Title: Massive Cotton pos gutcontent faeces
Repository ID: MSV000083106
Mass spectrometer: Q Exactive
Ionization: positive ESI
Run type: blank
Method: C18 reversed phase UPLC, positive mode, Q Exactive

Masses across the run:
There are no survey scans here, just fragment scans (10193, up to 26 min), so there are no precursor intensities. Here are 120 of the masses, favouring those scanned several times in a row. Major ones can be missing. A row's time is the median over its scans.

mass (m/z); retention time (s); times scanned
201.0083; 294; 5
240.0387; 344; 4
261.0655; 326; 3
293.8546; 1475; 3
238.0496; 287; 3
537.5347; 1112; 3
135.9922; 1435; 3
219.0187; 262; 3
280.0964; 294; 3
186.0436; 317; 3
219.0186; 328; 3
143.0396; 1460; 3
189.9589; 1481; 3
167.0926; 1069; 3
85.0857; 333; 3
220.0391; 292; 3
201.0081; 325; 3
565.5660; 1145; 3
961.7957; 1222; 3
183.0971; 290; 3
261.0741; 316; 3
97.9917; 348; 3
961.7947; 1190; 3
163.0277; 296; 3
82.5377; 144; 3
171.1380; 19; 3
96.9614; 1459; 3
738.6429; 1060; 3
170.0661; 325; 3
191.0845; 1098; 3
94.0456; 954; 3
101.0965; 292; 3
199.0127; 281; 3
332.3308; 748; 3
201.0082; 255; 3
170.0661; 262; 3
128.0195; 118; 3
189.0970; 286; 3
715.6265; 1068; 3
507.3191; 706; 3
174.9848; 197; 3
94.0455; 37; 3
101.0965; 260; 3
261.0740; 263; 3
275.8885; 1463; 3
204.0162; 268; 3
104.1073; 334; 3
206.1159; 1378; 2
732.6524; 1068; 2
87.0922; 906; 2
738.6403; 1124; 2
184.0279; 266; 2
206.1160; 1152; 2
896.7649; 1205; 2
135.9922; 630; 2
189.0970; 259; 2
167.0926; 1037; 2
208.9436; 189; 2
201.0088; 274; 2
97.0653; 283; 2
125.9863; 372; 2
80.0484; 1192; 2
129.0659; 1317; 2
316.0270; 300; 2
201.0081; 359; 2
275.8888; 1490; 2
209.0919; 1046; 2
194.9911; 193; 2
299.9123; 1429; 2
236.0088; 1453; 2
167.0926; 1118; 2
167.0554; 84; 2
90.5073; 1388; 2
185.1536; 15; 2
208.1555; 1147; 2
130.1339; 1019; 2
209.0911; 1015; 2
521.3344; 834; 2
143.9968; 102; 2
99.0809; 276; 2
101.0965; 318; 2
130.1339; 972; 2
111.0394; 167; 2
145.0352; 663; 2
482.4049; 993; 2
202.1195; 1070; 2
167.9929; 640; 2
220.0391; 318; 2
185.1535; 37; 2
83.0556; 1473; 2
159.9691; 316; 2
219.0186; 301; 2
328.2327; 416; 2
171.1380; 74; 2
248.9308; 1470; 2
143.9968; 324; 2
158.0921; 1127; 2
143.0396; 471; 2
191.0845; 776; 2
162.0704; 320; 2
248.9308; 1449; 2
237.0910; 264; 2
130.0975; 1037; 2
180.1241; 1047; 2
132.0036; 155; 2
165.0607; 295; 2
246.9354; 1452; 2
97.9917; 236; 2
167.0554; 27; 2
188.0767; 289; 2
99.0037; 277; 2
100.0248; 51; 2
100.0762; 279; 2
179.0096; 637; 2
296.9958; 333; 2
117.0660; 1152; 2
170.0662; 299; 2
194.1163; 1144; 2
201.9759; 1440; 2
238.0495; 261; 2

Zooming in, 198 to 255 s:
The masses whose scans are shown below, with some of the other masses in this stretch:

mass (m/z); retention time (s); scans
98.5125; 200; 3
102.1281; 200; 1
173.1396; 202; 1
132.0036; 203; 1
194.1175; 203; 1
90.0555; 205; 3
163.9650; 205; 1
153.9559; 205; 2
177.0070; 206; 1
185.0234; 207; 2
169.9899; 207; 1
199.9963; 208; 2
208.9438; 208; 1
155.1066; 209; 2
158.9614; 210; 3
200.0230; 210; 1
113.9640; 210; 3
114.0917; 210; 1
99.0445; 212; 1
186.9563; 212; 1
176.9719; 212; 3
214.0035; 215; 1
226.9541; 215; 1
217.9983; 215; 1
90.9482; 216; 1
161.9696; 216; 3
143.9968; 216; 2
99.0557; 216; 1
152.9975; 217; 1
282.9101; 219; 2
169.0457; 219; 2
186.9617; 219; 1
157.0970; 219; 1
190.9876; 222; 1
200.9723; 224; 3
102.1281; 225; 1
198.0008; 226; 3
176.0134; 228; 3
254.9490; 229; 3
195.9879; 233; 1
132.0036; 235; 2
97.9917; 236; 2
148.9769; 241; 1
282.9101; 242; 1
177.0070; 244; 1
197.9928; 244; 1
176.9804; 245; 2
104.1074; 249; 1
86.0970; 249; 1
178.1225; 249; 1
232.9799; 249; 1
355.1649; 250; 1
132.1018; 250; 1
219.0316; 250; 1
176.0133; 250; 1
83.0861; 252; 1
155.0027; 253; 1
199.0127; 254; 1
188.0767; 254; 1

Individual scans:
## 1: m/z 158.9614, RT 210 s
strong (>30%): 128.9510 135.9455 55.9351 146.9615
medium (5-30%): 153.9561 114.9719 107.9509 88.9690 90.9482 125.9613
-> Likely salt cluster ion. (p = 0.80)

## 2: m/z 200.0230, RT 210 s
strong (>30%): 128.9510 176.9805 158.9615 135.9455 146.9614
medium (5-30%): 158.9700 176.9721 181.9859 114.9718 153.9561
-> Likely inorganic or metal-containing ion. (p = 0.80)

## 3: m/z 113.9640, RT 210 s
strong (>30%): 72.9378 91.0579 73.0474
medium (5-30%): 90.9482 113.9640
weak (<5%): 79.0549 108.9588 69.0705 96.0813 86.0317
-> Probably not a sample metabolite as such: iron adduct ion, FeC2H4NO+. (p = 0.97)

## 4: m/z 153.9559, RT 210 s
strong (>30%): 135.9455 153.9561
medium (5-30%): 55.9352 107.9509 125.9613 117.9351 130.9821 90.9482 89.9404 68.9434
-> Likely inorganic or metal-containing ion. (p = 0.80)

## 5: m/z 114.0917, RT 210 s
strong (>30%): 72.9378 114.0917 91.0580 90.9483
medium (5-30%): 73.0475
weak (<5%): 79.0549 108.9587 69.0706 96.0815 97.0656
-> The ion is C6H12NO+. This scan alone may not settle the call. Much of the strong signal is not assigned to this ion.

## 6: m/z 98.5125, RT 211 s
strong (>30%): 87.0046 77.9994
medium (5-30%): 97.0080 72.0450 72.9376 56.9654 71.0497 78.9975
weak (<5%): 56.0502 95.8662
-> No confident match or formula.

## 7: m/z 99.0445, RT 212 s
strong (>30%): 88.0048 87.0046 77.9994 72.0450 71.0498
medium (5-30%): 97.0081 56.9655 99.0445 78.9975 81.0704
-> Precursor loses CO to 71.0498. By mass alone: 71.0498 C4H7O+.

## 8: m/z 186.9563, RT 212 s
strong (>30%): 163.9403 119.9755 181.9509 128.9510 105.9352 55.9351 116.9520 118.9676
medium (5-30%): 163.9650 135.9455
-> Likely inorganic or metal-containing ion. (p = 0.80)

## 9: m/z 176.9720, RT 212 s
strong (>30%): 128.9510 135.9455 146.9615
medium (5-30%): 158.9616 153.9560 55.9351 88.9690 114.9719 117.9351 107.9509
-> Likely inorganic or metal-containing ion. (p = 0.80)

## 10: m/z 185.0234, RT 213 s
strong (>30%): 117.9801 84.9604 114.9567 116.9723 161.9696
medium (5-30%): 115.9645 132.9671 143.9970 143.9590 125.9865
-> Likely inorganic or metal-containing ion. (p = 0.80)

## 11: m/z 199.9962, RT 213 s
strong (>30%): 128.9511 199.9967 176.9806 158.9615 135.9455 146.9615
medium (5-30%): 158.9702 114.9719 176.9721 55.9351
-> Likely inorganic or metal-containing ion. (p = 0.80)

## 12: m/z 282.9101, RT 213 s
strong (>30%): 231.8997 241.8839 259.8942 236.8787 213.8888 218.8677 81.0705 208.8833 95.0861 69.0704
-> Likely inorganic or metal-containing ion. (p = 0.80)

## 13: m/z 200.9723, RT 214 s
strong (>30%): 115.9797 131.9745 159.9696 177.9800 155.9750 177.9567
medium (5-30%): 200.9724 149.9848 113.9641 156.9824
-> Likely inorganic or metal-containing ion. (p = 0.80)

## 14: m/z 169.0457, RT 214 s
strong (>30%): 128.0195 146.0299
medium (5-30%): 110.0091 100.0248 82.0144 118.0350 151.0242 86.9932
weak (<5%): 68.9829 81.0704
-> Probably not a sample metabolite as such: magnesium adduct ion, MgC5H9N2O3+. (p = 0.93)

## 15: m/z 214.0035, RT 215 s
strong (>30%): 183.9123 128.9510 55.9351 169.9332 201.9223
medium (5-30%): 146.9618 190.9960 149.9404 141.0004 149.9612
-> Likely inorganic or metal-containing ion. (p = 0.80)

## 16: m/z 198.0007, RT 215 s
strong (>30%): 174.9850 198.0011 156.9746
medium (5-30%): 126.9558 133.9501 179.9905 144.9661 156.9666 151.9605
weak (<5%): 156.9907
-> Likely inorganic or metal-containing ion. (p = 0.80)

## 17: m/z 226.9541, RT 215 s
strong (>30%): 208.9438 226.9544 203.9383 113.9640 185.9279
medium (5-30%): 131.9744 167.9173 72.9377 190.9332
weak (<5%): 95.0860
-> Likely salt cluster ion. (p = 0.80)

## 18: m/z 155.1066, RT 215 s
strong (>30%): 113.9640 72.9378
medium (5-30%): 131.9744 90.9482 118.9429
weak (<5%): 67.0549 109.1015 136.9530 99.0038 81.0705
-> C9H15O2+; most likely C9H14O2 as [M+H]+. No structure assigned. Much of the strong signal is not assigned to this ion.

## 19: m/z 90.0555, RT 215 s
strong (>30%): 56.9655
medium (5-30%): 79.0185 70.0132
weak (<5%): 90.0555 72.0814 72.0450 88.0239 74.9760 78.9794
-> Best ion formula, uncertain: C3H8NO2+. Much of the strong signal is not assigned to this ion.

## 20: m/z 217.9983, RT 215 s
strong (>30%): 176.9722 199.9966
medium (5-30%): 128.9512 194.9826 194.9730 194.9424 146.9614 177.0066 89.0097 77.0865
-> Likely inorganic or metal-containing ion. (p = 0.80)

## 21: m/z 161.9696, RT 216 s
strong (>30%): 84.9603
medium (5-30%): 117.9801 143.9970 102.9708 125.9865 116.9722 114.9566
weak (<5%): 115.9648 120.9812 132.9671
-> Likely inorganic or metal-containing ion. (p = 0.80)

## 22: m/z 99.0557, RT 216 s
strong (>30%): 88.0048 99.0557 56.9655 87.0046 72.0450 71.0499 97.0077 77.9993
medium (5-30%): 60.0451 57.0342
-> Best ion formula, uncertain: C4H7N2O+. This ion alone may not settle the call.

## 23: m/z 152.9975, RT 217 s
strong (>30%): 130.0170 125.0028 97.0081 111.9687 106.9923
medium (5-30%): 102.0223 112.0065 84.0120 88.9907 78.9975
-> Probably not a sample metabolite as such: aluminium adduct ion, AlC3H5NO3Na+. (p = 0.57)

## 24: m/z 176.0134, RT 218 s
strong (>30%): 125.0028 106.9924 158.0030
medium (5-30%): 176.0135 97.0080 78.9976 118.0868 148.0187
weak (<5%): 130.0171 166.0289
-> Precursor loses H2O to 158.0030.

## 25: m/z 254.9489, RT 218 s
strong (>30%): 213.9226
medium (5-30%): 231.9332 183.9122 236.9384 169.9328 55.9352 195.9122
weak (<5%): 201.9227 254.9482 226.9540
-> Likely inorganic or metal-containing ion. (p = 0.80)

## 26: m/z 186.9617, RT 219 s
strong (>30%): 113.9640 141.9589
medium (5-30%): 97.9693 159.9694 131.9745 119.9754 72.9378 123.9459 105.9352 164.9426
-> Likely inorganic or metal-containing ion. (p = 0.80)

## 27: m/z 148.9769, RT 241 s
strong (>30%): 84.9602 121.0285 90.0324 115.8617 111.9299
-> Likely inorganic or metal-containing ion. (p = 0.65)

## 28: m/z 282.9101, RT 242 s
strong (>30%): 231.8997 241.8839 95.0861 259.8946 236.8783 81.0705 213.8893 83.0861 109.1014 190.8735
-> Likely inorganic or metal-containing ion. (p = 0.80)

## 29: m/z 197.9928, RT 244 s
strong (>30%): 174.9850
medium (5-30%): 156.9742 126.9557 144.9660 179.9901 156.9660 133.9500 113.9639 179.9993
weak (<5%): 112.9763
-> Likely inorganic or metal-containing ion. (p = 0.80)

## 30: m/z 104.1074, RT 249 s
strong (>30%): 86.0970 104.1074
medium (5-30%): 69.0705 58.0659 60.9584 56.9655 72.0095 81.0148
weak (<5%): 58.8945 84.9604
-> Best ion formula, uncertain: C5H14NO+. (p = 0.88).
Peaks: 58.0659 C3H8N+ (C2H6O lost); 69.0705 C5H9+ (H2O + NH3 lost); 86.0970 C5H12N+ (H2O lost); 104.1074 C5H14NO+ (precursor)

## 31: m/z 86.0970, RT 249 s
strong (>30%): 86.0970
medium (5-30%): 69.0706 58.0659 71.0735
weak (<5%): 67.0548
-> C5H12N+; most likely C5H11N as [M+H]+. No structure assigned. (p = 0.77).
Peaks: 58.0659 C3H8N+ (C2H4 lost); 69.0706 C5H9+ (NH3 lost); 86.0970 C5H12N+ (precursor)
Structure candidates for C5H11N [M+H]+, most likely first: 2-ethyl-3-methylaziridine, CCC1NC1C 0.18; 2-ethyl-2-methylaziridine, CCC1(C)CN1 0.13; Piperidine, C1CCNCC1 0.12; 3-methylbut-3-en-2-amine, C=C(C)C(C)N 0.09; 3-methylbut-1-en-1-amine, CC(C)C=CN 0.08; other 0.40

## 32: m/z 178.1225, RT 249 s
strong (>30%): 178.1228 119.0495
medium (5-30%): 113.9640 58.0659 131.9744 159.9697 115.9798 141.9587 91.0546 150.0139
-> The ion is C11H16NO+.

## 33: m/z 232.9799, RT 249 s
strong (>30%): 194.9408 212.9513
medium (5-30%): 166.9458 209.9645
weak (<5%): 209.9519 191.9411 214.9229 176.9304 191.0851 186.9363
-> Likely inorganic or metal-containing ion. (p = 0.80)

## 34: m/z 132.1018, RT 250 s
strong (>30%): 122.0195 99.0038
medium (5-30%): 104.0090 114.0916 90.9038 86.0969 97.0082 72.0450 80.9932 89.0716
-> The ion is C6H14NO2+. Much of the strong signal is not assigned to this ion.

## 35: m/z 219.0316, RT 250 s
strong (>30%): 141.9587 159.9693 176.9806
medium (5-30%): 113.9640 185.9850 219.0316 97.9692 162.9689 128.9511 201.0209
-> Likely inorganic or metal-containing ion. (p = 0.80)

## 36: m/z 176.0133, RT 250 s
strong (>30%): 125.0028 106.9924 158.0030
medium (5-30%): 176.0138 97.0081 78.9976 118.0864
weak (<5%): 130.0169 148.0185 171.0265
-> Precursor loses H2O to 158.0030.

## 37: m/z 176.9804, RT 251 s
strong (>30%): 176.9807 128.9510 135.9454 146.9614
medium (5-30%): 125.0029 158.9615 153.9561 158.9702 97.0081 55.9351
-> Likely inorganic or metal-containing ion. (p = 0.80)

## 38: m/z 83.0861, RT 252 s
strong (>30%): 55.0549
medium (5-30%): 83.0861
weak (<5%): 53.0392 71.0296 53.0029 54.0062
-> Precursor loses C2H4 to 55.0549. By mass alone: 55.0549 C4H7+.

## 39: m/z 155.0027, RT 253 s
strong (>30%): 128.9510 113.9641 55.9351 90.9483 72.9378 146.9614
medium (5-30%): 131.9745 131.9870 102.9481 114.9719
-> Likely inorganic or metal-containing ion. (p = 0.80)

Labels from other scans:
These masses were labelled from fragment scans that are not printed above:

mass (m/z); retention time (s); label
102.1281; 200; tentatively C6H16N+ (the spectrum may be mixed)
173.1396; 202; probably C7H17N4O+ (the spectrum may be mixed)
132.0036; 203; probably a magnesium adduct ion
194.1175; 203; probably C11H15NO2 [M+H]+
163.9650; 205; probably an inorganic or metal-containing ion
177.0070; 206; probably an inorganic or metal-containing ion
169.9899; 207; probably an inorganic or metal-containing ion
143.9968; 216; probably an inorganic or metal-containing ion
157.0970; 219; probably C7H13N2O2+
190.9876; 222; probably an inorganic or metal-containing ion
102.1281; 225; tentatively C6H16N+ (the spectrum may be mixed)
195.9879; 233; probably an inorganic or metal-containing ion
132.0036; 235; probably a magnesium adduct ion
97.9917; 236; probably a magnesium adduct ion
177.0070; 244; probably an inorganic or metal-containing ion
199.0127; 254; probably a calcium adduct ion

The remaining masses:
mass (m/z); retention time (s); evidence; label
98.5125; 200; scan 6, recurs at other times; no label (perhaps background, or a peak's tail)
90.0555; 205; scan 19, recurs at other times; tentatively C3H8NO2+ (the spectrum may be mixed) (perhaps background, or a peak's tail)
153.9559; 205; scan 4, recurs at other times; probably an inorganic or metal-containing ion (perhaps background, or a peak's tail)
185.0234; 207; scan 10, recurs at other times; probably an inorganic or metal-containing ion (perhaps background, or a peak's tail)
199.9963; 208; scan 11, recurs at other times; probably an inorganic or metal-containing ion (perhaps background, or a peak's tail)
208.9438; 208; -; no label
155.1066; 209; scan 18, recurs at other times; probably C9H14O2 [M+H]+ (the spectrum may be mixed) (perhaps background, or a peak's tail)
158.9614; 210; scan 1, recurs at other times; probably a salt cluster ion (perhaps background, or a peak's tail)
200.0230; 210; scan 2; probably an inorganic or metal-containing ion
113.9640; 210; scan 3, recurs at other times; probably an iron adduct ion (perhaps background, or a peak's tail)
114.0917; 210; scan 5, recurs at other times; probably C6H12NO+ (the spectrum may be mixed) (perhaps background, or a peak's tail)
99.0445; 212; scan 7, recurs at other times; no label (perhaps background, or a peak's tail)
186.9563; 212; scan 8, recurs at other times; probably an inorganic or metal-containing ion (perhaps background, or a peak's tail)
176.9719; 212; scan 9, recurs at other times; probably an inorganic or metal-containing ion (perhaps background, or a peak's tail)
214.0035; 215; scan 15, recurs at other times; probably an inorganic or metal-containing ion (perhaps background, or a peak's tail)
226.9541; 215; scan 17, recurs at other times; probably a salt cluster ion (perhaps background, or a peak's tail)
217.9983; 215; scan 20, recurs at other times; probably an inorganic or metal-containing ion (perhaps background, or a peak's tail)
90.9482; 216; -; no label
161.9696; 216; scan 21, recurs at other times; probably an inorganic or metal-containing ion (perhaps background, or a peak's tail)
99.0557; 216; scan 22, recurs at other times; tentatively C4H7N2O+ (perhaps background, or a peak's tail)
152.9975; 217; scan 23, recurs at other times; probably an aluminium adduct ion (perhaps background, or a peak's tail)
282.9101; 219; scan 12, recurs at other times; probably an inorganic or metal-containing ion (perhaps background, or a peak's tail)
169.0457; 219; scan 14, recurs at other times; probably a magnesium adduct ion (perhaps background, or a peak's tail)
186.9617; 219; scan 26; probably an inorganic or metal-containing ion
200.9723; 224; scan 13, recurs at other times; probably an inorganic or metal-containing ion (perhaps background, or a peak's tail)
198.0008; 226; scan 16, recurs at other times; probably an inorganic or metal-containing ion (perhaps background, or a peak's tail)
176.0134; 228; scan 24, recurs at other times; no label (perhaps background, or a peak's tail)
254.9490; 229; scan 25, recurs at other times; probably an inorganic or metal-containing ion (perhaps background, or a peak's tail)
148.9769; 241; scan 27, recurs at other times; probably an inorganic or metal-containing ion (perhaps background, or a peak's tail)
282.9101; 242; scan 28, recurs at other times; probably an inorganic or metal-containing ion (perhaps background, or a peak's tail)
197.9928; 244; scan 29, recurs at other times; probably an inorganic or metal-containing ion (perhaps background, or a peak's tail)
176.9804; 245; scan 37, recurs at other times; probably an inorganic or metal-containing ion (perhaps background, or a peak's tail)
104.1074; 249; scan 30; tentatively C5H14NO+
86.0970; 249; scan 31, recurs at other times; probably C5H11N [M+H]+ (perhaps background, or a peak's tail)
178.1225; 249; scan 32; probably C11H16NO+
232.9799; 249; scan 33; probably an inorganic or metal-containing ion
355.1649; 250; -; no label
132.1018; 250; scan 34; probably C6H14NO2+ (the spectrum may be mixed)
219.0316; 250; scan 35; probably an inorganic or metal-containing ion
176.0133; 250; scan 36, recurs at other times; no label (perhaps background, or a peak's tail)
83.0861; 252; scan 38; no label
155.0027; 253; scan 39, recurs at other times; probably an inorganic or metal-containing ion (perhaps background, or a peak's tail)
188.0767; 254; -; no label